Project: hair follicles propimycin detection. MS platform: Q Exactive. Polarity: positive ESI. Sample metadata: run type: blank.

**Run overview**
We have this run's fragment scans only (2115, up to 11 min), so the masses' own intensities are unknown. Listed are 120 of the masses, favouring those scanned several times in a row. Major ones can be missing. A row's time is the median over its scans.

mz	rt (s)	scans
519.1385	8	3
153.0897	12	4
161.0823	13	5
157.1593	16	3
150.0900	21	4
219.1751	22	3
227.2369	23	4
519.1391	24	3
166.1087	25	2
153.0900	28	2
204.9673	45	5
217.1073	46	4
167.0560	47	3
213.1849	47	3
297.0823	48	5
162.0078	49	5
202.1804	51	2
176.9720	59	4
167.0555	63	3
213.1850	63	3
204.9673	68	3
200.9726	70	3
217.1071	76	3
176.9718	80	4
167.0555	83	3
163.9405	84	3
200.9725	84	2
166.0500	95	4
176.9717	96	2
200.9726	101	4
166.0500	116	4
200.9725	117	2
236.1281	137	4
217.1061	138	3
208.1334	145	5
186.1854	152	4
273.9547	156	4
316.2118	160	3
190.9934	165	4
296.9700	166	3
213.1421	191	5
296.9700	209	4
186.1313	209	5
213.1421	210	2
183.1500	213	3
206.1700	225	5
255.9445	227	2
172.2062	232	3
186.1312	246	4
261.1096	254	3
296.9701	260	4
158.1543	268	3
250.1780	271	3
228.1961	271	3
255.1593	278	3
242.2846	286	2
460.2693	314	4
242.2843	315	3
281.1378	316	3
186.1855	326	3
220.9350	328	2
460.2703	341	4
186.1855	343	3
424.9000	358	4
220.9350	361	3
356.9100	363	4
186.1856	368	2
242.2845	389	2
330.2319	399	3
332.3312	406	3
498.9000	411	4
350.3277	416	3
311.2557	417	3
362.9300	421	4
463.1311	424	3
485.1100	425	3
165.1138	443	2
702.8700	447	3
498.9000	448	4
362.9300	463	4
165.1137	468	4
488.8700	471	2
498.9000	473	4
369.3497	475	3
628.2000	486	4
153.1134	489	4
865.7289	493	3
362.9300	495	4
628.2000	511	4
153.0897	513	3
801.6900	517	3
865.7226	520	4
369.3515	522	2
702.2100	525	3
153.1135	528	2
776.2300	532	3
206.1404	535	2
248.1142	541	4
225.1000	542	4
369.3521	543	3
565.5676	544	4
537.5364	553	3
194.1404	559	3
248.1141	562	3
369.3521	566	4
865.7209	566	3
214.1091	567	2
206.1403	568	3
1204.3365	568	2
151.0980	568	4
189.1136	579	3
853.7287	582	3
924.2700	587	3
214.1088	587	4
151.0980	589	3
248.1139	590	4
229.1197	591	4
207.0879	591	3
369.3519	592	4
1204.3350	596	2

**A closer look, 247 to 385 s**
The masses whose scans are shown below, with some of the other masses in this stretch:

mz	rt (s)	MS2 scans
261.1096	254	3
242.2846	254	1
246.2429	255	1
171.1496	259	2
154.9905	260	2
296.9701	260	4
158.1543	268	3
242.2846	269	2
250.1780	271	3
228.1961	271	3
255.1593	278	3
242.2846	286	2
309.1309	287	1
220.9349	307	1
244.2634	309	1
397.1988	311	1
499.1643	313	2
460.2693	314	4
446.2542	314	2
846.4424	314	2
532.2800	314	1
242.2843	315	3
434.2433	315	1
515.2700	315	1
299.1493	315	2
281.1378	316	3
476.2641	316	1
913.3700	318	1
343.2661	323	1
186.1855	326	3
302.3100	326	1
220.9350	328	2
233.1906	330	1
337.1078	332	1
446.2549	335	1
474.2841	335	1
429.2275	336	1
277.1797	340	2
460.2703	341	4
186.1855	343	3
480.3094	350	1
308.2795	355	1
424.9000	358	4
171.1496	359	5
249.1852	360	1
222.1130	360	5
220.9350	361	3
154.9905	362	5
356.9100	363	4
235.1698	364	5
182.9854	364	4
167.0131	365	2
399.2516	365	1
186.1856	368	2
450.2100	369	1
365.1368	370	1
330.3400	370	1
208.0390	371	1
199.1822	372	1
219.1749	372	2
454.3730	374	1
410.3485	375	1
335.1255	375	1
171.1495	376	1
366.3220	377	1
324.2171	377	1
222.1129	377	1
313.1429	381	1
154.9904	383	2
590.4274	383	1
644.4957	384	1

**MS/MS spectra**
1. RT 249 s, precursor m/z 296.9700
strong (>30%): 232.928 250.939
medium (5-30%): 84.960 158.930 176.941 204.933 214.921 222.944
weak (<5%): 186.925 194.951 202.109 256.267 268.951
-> Reads as inorganic or metal-containing ion.

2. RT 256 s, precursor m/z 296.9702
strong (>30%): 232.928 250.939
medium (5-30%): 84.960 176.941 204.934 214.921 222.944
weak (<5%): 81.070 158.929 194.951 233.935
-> Reads as inorganic or metal-containing ion.

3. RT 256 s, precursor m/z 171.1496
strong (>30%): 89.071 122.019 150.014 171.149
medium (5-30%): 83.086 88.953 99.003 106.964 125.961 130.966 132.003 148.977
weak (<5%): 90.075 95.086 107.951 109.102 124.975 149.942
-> Ion formula probably C9H19N2O+. This spectrum alone may not be enough to confirm it. Some main peaks are unassigned, so the spectrum may be mixed.

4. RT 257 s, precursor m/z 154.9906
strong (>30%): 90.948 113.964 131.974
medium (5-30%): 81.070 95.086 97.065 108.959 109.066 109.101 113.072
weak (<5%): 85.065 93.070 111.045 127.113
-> Reads as iron adduct ion (FeC4H7N2O+).

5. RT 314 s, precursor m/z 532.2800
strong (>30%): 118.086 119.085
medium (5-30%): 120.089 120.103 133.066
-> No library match. No formula scored well. Fragments with one fitting formula: 120.103 C5H14NO2+, 119.085 C9H11+, 118.086 C5H12NO2+.

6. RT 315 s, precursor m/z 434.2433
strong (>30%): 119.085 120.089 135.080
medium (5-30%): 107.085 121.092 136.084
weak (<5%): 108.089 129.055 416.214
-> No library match. No formula scored well. Fragments with one fitting formula: 119.085 C9H11+, 107.085 C8H11+.

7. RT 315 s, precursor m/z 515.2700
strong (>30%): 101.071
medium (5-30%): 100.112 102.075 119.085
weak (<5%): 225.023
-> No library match. No formula scored well. Fragments with one fitting formula: 119.085 C9H11+, 101.071 C4H9N2O+, 100.112 C6H14N+.

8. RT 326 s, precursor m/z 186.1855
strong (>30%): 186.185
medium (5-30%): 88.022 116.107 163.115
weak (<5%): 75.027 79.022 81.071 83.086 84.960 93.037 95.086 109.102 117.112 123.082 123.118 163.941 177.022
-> Ion C11H24NO+, likely [M+H]+ of C11H23NO; structure open.
Candidates for C11H23NO [M+H]+, with the chance of each: N-pentylhexanamide, CCCCCNC(=O)CCCCC (0.11); N-[(2S)-2-methylbutyl]hexanamide, CCCCCC(=O)NCC(C)CC (0.10); CCC(C)CNC(=O)C(C)C(C)C (in silico) (0.08); 3-methyl-N-(2-methylbutyl)pentanamide, CCC(C)CNC(=O)CC(C)CC (0.07); none of these (0.64)
Assigned peaks: 81.071 C6H9+; 83.086 C6H11+ (C5H13NO lost); 95.086 C7H11+; 116.107 C6H14NO+ (C5H10 lost); 123.118 C9H15+; 186.185 C11H24NO+ precursor

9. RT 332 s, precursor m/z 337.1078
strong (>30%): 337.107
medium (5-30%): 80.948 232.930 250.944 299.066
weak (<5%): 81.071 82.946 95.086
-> Ion formula probably C18H18NaO5+. A better scan would help confirm this.

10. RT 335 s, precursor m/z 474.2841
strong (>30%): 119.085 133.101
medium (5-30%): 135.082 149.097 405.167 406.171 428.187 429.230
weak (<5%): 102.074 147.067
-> Ion formula probably C27H40NO6+.
Assigned peaks: 119.085 C9H11+; 133.101 C10H13+; 135.082 C9H11O+; 149.097 C10H13O+; 429.230 C25H33O6+ (C2H7N lost)

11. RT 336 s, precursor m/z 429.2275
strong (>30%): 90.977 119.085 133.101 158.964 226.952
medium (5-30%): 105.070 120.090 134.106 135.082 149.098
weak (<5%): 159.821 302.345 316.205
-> Ion formula probably C25H33O6+.
Assigned peaks: 105.070 C8H9+; 119.085 C9H11+; 133.101 C10H13+; 135.082 C9H11O+

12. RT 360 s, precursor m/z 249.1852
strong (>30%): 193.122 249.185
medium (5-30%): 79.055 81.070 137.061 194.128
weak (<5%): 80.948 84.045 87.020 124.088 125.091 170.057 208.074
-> Ion C16H25O2+, likely [M+H]+ of C16H24O2; structure open.
Candidates for C16H24O2 [M+H]+, with the chance of each: 3',5'-Bis(tert-butyl)-4'-hydroxyacetophenone, CC(=O)c1cc(C(C)(C)C)c(O)c(C(C)(C)C)c1 (0.35); none of these (0.65)
Assigned peaks: 79.055 C6H7+ (C10H18O2 lost); 81.070 C6H9+ (C10H16O2 lost); 137.061 C8H9O2+ (C8H16 lost); 193.122 C12H17O2+ (C4H8 lost); 249.185 C16H25O2+ precursor

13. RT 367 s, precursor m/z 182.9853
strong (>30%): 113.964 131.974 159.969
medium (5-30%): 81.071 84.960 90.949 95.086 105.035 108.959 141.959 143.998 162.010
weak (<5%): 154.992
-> Reads as inorganic or metal-containing ion.

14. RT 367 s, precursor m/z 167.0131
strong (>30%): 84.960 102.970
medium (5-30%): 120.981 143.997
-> Reads as inorganic or metal-containing ion.

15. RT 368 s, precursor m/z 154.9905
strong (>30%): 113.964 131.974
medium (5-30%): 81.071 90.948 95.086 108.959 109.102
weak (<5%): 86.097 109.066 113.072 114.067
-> Reads as iron adduct ion (FeC4H7N2O+).

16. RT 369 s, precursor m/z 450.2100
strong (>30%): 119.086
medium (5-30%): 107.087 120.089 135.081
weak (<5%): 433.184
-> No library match. Formula candidates: C18H32N3O10+, score 0.51. Assuming C18H32N3O10+: assigned product ions: 135.081 C9H11O+, 119.086 C9H11+, 107.087 C8H11+.

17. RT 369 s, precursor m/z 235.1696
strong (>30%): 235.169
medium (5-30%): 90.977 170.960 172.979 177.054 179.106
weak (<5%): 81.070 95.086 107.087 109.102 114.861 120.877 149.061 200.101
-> Composition C15H23O2+; not identified further. A better scan would help confirm this.

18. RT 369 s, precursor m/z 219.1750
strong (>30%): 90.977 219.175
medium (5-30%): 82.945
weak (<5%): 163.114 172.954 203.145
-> Ion formula probably C15H23O+.

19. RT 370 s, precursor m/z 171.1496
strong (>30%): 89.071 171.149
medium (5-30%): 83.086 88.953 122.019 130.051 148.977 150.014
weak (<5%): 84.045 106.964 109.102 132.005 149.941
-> Ion C9H19N2O+, likely [M+H]+ of C9H18N2O; structure open.
Assigned peaks: 83.086 C6H11+ (C3H8N2O lost); 84.045 C4H6NO+ (C5H13N lost); 89.071 C3H9N2O+ (C6H10 lost); 109.102 C8H13+ (CH6N2O lost); 171.149 C9H19N2O+ precursor

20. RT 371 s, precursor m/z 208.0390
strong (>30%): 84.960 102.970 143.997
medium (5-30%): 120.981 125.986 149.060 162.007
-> Reads as calcium adduct ion (CaC7H10N3O2+).

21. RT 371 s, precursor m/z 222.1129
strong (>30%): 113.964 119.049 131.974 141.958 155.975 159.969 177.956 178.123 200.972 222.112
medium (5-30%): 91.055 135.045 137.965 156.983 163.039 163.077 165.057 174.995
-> Ion formula probably C12H16NO3+. This spectrum alone may not be enough to confirm it. Some main peaks are unassigned, so the spectrum may be mixed.

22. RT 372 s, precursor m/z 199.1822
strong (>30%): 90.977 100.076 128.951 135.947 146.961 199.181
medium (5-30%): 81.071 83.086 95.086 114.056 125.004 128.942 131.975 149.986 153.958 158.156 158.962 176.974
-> Ion formula probably C11H23N2O+. This spectrum alone may not be enough to confirm it. Some main peaks are unassigned, so the spectrum may be mixed.

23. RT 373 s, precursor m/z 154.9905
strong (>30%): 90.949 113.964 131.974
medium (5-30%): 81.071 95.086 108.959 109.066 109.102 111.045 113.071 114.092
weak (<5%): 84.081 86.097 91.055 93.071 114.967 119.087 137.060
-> Reads as iron adduct ion (FeC4H7N2O+).

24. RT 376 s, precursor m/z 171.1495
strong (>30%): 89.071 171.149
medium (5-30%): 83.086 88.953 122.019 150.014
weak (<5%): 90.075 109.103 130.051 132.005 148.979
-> Ion C9H19N2O+, likely [M+H]+ of C9H18N2O; structure open. A better scan would help confirm this.
Assigned peaks: 83.086 C6H11+ (C3H8N2O lost); 89.071 C3H9N2O+ (C6H10 lost); 109.103 C8H13+ (CH6N2O lost); 171.149 C9H19N2O+ precursor

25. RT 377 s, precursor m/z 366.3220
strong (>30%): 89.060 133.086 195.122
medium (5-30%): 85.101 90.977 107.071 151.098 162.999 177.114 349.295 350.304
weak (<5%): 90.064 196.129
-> Ion C19H44NO5+, likely [M+NH4]+ of C19H40O5; structure open.
Candidates for C19H40O5 [M+NH4]+, with the chance of each: 2-[2-[2-(2-undecoxyethoxy)ethoxy]ethoxy]ethanol, CCCCCCCCCCCOCCOCCOCCOCCO (0.49); none of these (0.51)
Assigned peaks: 85.101 C6H13+; 107.071 C4H11O3+; 195.122 C8H19O5+ (C11H25N lost); 349.295 C19H41O5+ (NH3 lost)

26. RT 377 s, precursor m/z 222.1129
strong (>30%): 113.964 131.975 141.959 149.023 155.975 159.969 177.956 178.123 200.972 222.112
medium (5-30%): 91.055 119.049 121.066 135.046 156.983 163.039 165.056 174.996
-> Ion formula probably C12H16NO3+. This spectrum alone may not be enough to confirm it. Some main peaks are unassigned, so the spectrum may be mixed.

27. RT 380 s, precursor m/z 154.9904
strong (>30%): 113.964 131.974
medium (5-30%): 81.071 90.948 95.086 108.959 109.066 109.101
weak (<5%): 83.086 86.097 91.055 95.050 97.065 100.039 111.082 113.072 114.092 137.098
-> Reads as iron adduct ion (FeC4H7N2O+).

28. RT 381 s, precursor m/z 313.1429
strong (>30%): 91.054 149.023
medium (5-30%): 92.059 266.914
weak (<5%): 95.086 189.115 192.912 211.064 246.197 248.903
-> [M+H]+ of C19H20O4: Benzyl butyl phthalate, CCCCOC(=O)c1ccccc1C(=O)OCc1ccccc1, or an isomer much like it. Class: Benzene and substituted derivatives.
Assigned peaks: 91.054 C7H7+; 149.023 C8H5O3+ (C11H16O lost)

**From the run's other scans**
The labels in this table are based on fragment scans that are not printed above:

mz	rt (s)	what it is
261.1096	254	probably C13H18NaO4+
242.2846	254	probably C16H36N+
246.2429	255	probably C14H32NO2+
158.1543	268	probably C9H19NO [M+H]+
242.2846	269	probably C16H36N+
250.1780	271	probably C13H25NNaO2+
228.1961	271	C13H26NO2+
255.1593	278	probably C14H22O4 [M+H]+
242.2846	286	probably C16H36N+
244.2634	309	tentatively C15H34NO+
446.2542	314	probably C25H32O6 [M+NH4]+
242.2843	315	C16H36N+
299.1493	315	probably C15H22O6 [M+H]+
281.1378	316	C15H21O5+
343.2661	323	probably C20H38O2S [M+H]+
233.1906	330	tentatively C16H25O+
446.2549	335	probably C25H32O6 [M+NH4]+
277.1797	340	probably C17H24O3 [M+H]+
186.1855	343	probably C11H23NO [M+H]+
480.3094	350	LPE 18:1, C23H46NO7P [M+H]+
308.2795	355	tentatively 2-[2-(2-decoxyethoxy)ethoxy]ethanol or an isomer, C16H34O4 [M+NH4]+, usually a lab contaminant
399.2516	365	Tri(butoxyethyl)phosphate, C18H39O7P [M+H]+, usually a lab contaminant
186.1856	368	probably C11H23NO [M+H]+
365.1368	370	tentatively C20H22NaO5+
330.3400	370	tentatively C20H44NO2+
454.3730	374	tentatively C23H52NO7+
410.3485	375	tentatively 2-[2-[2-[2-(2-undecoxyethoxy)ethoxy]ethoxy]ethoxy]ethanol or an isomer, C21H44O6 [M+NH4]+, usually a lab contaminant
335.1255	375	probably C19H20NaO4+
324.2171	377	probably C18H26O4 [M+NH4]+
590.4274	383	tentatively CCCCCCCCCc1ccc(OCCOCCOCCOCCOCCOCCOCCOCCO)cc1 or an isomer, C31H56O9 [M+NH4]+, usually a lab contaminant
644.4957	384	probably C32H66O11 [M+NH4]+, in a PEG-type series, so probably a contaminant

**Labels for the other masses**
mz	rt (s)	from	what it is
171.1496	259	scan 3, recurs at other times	tentatively C9H19N2O+ (the spectrum may be mixed) (perhaps background, or a peak's tail)
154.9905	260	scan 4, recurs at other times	probably an iron adduct ion (perhaps background, or a peak's tail)
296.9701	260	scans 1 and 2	probably an inorganic or metal-containing ion
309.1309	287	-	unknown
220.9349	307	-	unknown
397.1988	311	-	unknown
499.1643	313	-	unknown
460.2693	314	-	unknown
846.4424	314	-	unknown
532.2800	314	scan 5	unknown
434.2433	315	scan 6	unknown
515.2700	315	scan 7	unknown
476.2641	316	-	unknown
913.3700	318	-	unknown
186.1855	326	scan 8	probably C11H23NO [M+H]+
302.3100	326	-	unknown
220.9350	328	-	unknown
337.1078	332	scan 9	tentatively C18H18NaO5+
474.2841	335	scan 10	tentatively C27H40NO6+
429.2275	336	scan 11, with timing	probably [M+H]+ of the molecule that gives 446.2549 (C25H32O6)
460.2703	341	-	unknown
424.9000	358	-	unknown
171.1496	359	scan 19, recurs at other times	probably C9H18N2O [M+H]+ (perhaps background, or a peak's tail)
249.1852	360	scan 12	probably C16H24O2 [M+H]+
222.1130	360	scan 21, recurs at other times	tentatively C12H16NO3+ (the spectrum may be mixed) (perhaps background, or a peak's tail)
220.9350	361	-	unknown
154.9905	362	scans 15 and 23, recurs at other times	probably an iron adduct ion (perhaps background, or a peak's tail)
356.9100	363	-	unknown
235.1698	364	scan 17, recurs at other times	probably C15H23O2+ (perhaps background, or a peak's tail)
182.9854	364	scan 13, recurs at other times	probably an inorganic or metal-containing ion (perhaps background, or a peak's tail)
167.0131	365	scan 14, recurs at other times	probably an inorganic or metal-containing ion (perhaps background, or a peak's tail)
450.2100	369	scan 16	unknown
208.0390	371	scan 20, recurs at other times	probably a calcium adduct ion (perhaps background, or a peak's tail)
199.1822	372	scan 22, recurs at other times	tentatively C11H23N2O+ (the spectrum may be mixed) (perhaps background, or a peak's tail)
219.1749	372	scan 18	tentatively C15H23O+
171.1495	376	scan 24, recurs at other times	probably C9H18N2O [M+H]+ (perhaps background, or a peak's tail)
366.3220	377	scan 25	probably C19H40O5 [M+NH4]+
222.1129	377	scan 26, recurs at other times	tentatively C12H16NO3+ (the spectrum may be mixed) (perhaps background, or a peak's tail)
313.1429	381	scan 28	Benzyl butyl phthalate or an isomer, C19H20O4 [M+H]+, usually a lab contaminant
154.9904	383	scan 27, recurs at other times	probably an iron adduct ion (perhaps background, or a peak's tail)

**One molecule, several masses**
- At 335 s, 2 masses probably come from one molecule, C25H32O6: 446.2549 [M+NH4]+ and 429.2275 [M+H]+.